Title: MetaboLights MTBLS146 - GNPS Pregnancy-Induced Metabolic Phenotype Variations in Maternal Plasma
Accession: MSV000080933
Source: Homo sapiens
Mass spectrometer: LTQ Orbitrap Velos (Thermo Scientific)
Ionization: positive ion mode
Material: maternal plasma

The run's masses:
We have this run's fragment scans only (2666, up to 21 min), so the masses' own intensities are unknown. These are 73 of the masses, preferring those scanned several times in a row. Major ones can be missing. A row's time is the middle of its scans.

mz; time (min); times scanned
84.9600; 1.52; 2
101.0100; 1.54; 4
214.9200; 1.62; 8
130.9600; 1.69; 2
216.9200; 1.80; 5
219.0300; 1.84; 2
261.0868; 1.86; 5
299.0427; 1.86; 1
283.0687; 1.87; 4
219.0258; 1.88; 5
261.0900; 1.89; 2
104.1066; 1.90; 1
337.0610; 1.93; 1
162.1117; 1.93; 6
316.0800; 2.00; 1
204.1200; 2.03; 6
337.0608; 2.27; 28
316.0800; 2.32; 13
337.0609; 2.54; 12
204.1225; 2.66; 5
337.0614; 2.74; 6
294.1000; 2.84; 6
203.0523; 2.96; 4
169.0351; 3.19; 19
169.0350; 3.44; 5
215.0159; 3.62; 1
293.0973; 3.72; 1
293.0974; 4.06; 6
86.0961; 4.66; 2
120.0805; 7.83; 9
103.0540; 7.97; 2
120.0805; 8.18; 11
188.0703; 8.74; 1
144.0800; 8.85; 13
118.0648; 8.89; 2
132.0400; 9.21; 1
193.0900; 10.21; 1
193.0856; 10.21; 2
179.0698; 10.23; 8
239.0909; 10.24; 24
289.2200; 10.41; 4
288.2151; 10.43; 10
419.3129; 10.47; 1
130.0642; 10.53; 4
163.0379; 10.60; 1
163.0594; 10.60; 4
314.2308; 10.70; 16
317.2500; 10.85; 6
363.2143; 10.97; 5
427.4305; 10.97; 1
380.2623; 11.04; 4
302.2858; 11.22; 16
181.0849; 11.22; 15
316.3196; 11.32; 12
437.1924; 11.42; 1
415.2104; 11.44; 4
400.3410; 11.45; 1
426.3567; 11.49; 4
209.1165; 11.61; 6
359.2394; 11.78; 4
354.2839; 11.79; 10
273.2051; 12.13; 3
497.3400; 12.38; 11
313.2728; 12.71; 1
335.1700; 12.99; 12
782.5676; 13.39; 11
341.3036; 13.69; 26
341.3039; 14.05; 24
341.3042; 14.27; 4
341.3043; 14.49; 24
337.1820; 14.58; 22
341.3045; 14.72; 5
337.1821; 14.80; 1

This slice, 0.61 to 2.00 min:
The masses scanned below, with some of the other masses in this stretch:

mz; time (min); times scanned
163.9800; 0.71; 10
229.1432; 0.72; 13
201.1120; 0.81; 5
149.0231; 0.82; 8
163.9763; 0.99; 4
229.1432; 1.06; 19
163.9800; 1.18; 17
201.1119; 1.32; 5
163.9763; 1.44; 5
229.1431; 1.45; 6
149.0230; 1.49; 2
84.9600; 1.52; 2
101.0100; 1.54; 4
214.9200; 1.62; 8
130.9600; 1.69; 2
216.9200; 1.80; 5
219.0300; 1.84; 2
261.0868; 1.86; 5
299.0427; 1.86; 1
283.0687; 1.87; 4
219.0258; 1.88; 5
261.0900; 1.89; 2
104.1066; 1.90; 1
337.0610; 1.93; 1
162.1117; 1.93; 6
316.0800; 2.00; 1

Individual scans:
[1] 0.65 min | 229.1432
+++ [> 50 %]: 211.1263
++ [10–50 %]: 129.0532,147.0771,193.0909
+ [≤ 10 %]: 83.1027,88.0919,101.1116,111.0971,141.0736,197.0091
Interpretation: Tentative composition C12H21O4+. This scan alone may not settle the call. Much of the strong signal is not assigned to this ion.

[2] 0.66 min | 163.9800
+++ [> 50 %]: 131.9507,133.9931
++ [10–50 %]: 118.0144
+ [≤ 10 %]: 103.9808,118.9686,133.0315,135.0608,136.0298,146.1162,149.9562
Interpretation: Reads as iron adduct ion (FeC6H6NO+). This scan alone may not settle the call. (p = 0.89)

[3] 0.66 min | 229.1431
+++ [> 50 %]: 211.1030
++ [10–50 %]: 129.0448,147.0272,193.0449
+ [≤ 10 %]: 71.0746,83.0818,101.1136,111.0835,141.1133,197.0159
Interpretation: Tentative composition C12H21O4+. This scan alone may not settle the call. Much of the strong signal is not assigned to this ion.

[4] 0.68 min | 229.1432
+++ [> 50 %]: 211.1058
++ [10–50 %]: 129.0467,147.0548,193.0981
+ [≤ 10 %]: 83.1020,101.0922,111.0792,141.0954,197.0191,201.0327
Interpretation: The ion is C12H21O4+. This scan alone may not settle the call. Much of the strong signal is not assigned to this ion.

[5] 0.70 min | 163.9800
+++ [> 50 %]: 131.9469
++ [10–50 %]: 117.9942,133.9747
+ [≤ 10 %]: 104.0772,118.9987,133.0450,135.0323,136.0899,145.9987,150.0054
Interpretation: Reads as iron adduct ion (FeC6H6NO+). This scan alone may not settle the call. (p = 0.89)

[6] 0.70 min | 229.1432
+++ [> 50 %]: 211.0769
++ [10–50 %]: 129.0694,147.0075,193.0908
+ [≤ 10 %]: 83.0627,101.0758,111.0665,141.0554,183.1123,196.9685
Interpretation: Tentative composition C12H21O4+. This scan alone may not settle the call. Much of the strong signal is not assigned to this ion.

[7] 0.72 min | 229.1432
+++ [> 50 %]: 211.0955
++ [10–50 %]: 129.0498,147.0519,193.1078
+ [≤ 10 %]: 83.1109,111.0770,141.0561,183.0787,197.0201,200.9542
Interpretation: Tentative composition C12H21O4+. This scan alone may not settle the call. Much of the strong signal is not assigned to this ion.

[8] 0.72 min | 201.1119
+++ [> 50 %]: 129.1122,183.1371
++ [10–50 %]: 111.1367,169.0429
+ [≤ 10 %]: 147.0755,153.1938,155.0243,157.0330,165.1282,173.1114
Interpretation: Tentative composition C10H17O4+. This scan alone may not settle the call. Much of the strong signal is not assigned to this ion.

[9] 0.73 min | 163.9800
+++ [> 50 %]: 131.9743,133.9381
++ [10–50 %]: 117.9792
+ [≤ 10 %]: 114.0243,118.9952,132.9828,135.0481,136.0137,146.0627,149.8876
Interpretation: Likely inorganic or metal-containing ion. This scan alone may not settle the call. (p = 0.78)

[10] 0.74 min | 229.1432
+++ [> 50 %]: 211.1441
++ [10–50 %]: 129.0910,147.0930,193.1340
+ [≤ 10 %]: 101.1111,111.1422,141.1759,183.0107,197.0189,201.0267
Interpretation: Tentative composition C12H21O4+. This scan alone may not settle the call. Much of the strong signal is not assigned to this ion.

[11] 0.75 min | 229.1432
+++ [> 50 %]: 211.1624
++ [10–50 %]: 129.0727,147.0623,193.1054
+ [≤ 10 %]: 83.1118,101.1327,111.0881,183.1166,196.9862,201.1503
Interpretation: The ion is C12H21O4+. This scan alone may not settle the call. Much of the strong signal is not assigned to this ion.

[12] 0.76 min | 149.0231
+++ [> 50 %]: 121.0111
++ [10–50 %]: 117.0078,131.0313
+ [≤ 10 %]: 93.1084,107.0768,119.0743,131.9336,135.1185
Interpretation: Tentative composition C8H5O3+. This scan alone may not settle the call. Much of the strong signal is not assigned to this ion.

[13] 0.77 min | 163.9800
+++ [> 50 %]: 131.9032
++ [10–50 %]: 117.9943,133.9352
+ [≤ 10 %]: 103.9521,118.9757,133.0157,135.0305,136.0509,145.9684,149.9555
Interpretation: Likely inorganic or metal-containing ion. This scan alone may not settle the call. (p = 0.78)

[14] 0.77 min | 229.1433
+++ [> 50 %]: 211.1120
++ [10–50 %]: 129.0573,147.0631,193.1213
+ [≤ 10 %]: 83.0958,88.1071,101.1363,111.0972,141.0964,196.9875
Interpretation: The ion is C12H21O4+. This scan alone may not settle the call. Much of the strong signal is not assigned to this ion.

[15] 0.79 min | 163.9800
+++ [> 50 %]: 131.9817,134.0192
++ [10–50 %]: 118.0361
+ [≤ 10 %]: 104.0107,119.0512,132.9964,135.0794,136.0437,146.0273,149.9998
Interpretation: Likely inorganic or metal-containing ion. This scan alone may not settle the call. (p = 0.78)

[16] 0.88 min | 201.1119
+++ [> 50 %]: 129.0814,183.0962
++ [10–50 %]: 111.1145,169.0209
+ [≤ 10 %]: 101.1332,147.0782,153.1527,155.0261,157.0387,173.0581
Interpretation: Tentative composition C10H17O4+. This scan alone may not settle the call. Much of the strong signal is not assigned to this ion.

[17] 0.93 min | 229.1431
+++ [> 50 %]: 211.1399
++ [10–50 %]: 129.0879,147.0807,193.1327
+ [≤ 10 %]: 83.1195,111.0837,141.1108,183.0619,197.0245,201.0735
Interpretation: Likely formula C12H20O4 ([M+H]+, ion C12H21O4+). Much of the strong signal is not assigned to this ion.

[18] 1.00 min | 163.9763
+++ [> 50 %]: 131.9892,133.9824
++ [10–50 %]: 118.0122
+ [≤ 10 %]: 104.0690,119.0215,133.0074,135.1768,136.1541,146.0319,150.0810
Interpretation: Likely inorganic or metal-containing ion. This scan alone may not settle the call. (p = 0.69)

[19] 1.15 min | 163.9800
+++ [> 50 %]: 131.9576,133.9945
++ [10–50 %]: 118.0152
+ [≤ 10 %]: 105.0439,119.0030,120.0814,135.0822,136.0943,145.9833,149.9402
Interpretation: Likely inorganic or metal-containing ion. This scan alone may not settle the call. (p = 0.78)

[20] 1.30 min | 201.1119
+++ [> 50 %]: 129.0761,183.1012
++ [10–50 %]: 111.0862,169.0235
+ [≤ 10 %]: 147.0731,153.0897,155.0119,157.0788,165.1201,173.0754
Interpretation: Tentative composition C10H17O4+. This scan alone may not settle the call. Much of the strong signal is not assigned to this ion.

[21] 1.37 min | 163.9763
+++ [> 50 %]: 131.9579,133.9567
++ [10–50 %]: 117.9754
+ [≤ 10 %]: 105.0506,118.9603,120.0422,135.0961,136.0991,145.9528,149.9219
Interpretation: Likely inorganic or metal-containing ion. (p = 0.65)

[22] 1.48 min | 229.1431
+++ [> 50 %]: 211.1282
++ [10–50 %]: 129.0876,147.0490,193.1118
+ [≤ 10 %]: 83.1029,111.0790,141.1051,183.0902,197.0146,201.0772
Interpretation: The ion is C12H21O4+. This scan alone may not settle the call. Much of the strong signal is not assigned to this ion.

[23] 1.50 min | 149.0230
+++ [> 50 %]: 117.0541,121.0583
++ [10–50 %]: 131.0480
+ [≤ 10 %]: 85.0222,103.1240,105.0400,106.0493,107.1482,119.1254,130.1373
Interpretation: Tentative composition C8H5O3+. This scan alone may not settle the call. Much of the strong signal is not assigned to this ion.

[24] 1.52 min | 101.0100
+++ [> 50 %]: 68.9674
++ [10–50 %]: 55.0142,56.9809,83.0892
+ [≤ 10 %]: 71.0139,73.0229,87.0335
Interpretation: Likely inorganic or metal-containing ion. This scan alone may not settle the call. (p = 0.78)

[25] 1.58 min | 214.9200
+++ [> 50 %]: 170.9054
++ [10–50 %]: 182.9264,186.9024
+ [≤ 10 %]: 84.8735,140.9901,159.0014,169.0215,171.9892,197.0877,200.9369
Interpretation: Likely inorganic or metal-containing ion. This scan alone may not settle the call. (p = 0.78)

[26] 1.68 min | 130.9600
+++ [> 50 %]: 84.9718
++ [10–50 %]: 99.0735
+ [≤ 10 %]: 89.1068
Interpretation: Likely inorganic or metal-containing ion. This scan alone may not settle the call. (p = 0.78)

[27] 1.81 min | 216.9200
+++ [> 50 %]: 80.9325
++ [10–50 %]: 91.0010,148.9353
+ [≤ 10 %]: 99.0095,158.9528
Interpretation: Likely inorganic or metal-containing ion. This scan alone may not settle the call. (p = 0.78)

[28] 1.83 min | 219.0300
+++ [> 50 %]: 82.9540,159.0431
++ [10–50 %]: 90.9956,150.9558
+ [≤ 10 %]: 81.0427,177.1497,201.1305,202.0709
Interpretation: Likely inorganic or metal-containing ion. This scan alone may not settle the call. (p = 0.78)

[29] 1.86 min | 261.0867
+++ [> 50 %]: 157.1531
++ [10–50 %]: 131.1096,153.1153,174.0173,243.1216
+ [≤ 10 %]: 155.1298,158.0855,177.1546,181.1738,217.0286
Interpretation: The ion is C8H18N2NaO4S+. This scan alone may not settle the call. Much of the strong signal is not assigned to this ion.

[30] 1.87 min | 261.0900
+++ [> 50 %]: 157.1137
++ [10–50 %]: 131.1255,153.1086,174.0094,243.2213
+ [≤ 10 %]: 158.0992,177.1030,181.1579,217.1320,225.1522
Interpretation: Tentative composition C8H18N2NaO4S+. This scan alone may not settle the call. Much of the strong signal is not assigned to this ion.

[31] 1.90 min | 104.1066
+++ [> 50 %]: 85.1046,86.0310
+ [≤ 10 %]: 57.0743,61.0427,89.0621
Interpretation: The ion is C5H14NO+. This scan alone may not settle the call. Much of the strong signal is not assigned to this ion.

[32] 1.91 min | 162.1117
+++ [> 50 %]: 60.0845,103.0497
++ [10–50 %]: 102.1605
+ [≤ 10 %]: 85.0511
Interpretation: Tentative composition C7H16NO3+. Much of the strong signal is not assigned to this ion.

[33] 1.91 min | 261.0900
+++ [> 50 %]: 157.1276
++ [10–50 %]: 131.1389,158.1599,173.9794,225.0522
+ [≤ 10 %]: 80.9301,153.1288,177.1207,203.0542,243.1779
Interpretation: Tentative composition C8H18N2NaO4S+. This scan alone may not settle the call. Much of the strong signal is not assigned to this ion.

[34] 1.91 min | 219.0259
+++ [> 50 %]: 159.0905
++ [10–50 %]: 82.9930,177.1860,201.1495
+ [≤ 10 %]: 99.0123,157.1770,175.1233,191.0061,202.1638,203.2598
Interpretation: Likely inorganic or metal-containing ion. This scan alone may not settle the call. (p = 0.76)

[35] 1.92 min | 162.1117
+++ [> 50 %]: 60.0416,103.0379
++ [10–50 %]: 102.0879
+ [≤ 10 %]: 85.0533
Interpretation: The ion is C7H16NO3+. Much of the strong signal is not assigned to this ion.

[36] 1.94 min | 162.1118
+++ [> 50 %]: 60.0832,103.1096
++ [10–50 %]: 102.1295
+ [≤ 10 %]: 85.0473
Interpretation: The ion is C7H16NO3+. This scan alone may not settle the call. Much of the strong signal is not assigned to this ion.

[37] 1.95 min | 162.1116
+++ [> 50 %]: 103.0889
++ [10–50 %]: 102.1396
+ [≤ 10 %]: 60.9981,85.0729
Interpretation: Tentative composition C7H16NO3+. This scan alone may not settle the call. Much of the strong signal is not assigned to this ion.

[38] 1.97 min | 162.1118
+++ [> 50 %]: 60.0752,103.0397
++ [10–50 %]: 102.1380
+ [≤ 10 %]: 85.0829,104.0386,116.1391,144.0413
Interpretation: Tentative composition C7H16NO3+. Much of the strong signal is not assigned to this ion.

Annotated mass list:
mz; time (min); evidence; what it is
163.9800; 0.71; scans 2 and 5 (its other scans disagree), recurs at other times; probably an iron adduct ion (perhaps background, or a peak's tail)
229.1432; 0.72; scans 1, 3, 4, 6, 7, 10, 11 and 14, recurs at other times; tentatively C12H21O4+ (the spectrum may be mixed) (perhaps background, or a peak's tail)
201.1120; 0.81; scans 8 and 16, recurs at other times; tentatively C10H17O4+ (the spectrum may be mixed) (perhaps background, or a peak's tail)
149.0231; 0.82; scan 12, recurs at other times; tentatively C8H5O3+ (the spectrum may be mixed) (perhaps background, or a peak's tail)
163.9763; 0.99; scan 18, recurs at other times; probably an inorganic or metal-containing ion (perhaps background, or a peak's tail)
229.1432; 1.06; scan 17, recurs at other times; probably C12H20O4 [M+H]+ (the spectrum may be mixed) (perhaps background, or a peak's tail)
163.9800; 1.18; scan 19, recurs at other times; probably an inorganic or metal-containing ion (perhaps background, or a peak's tail)
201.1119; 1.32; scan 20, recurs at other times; tentatively C10H17O4+ (the spectrum may be mixed) (perhaps background, or a peak's tail)
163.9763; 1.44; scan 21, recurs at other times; probably an inorganic or metal-containing ion (perhaps background, or a peak's tail)
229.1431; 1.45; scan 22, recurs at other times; probably C12H21O4+ (the spectrum may be mixed) (perhaps background, or a peak's tail)
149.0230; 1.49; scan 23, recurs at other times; tentatively C8H5O3+ (the spectrum may be mixed) (perhaps background, or a peak's tail)
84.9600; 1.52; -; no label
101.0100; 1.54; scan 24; probably an inorganic or metal-containing ion
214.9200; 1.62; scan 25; probably an inorganic or metal-containing ion
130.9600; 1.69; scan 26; probably an inorganic or metal-containing ion
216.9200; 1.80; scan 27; probably an inorganic or metal-containing ion
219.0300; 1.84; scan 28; probably an inorganic or metal-containing ion
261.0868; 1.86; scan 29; probably C8H18N2NaO4S+ (the spectrum may be mixed)
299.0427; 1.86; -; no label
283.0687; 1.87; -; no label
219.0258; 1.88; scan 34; probably an inorganic or metal-containing ion
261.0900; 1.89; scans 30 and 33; tentatively C8H18N2NaO4S+ (the spectrum may be mixed)
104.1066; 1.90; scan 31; probably C5H14NO+ (the spectrum may be mixed)
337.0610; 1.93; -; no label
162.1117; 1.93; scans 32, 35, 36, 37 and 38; tentatively C7H16NO3+ (the spectrum may be mixed)
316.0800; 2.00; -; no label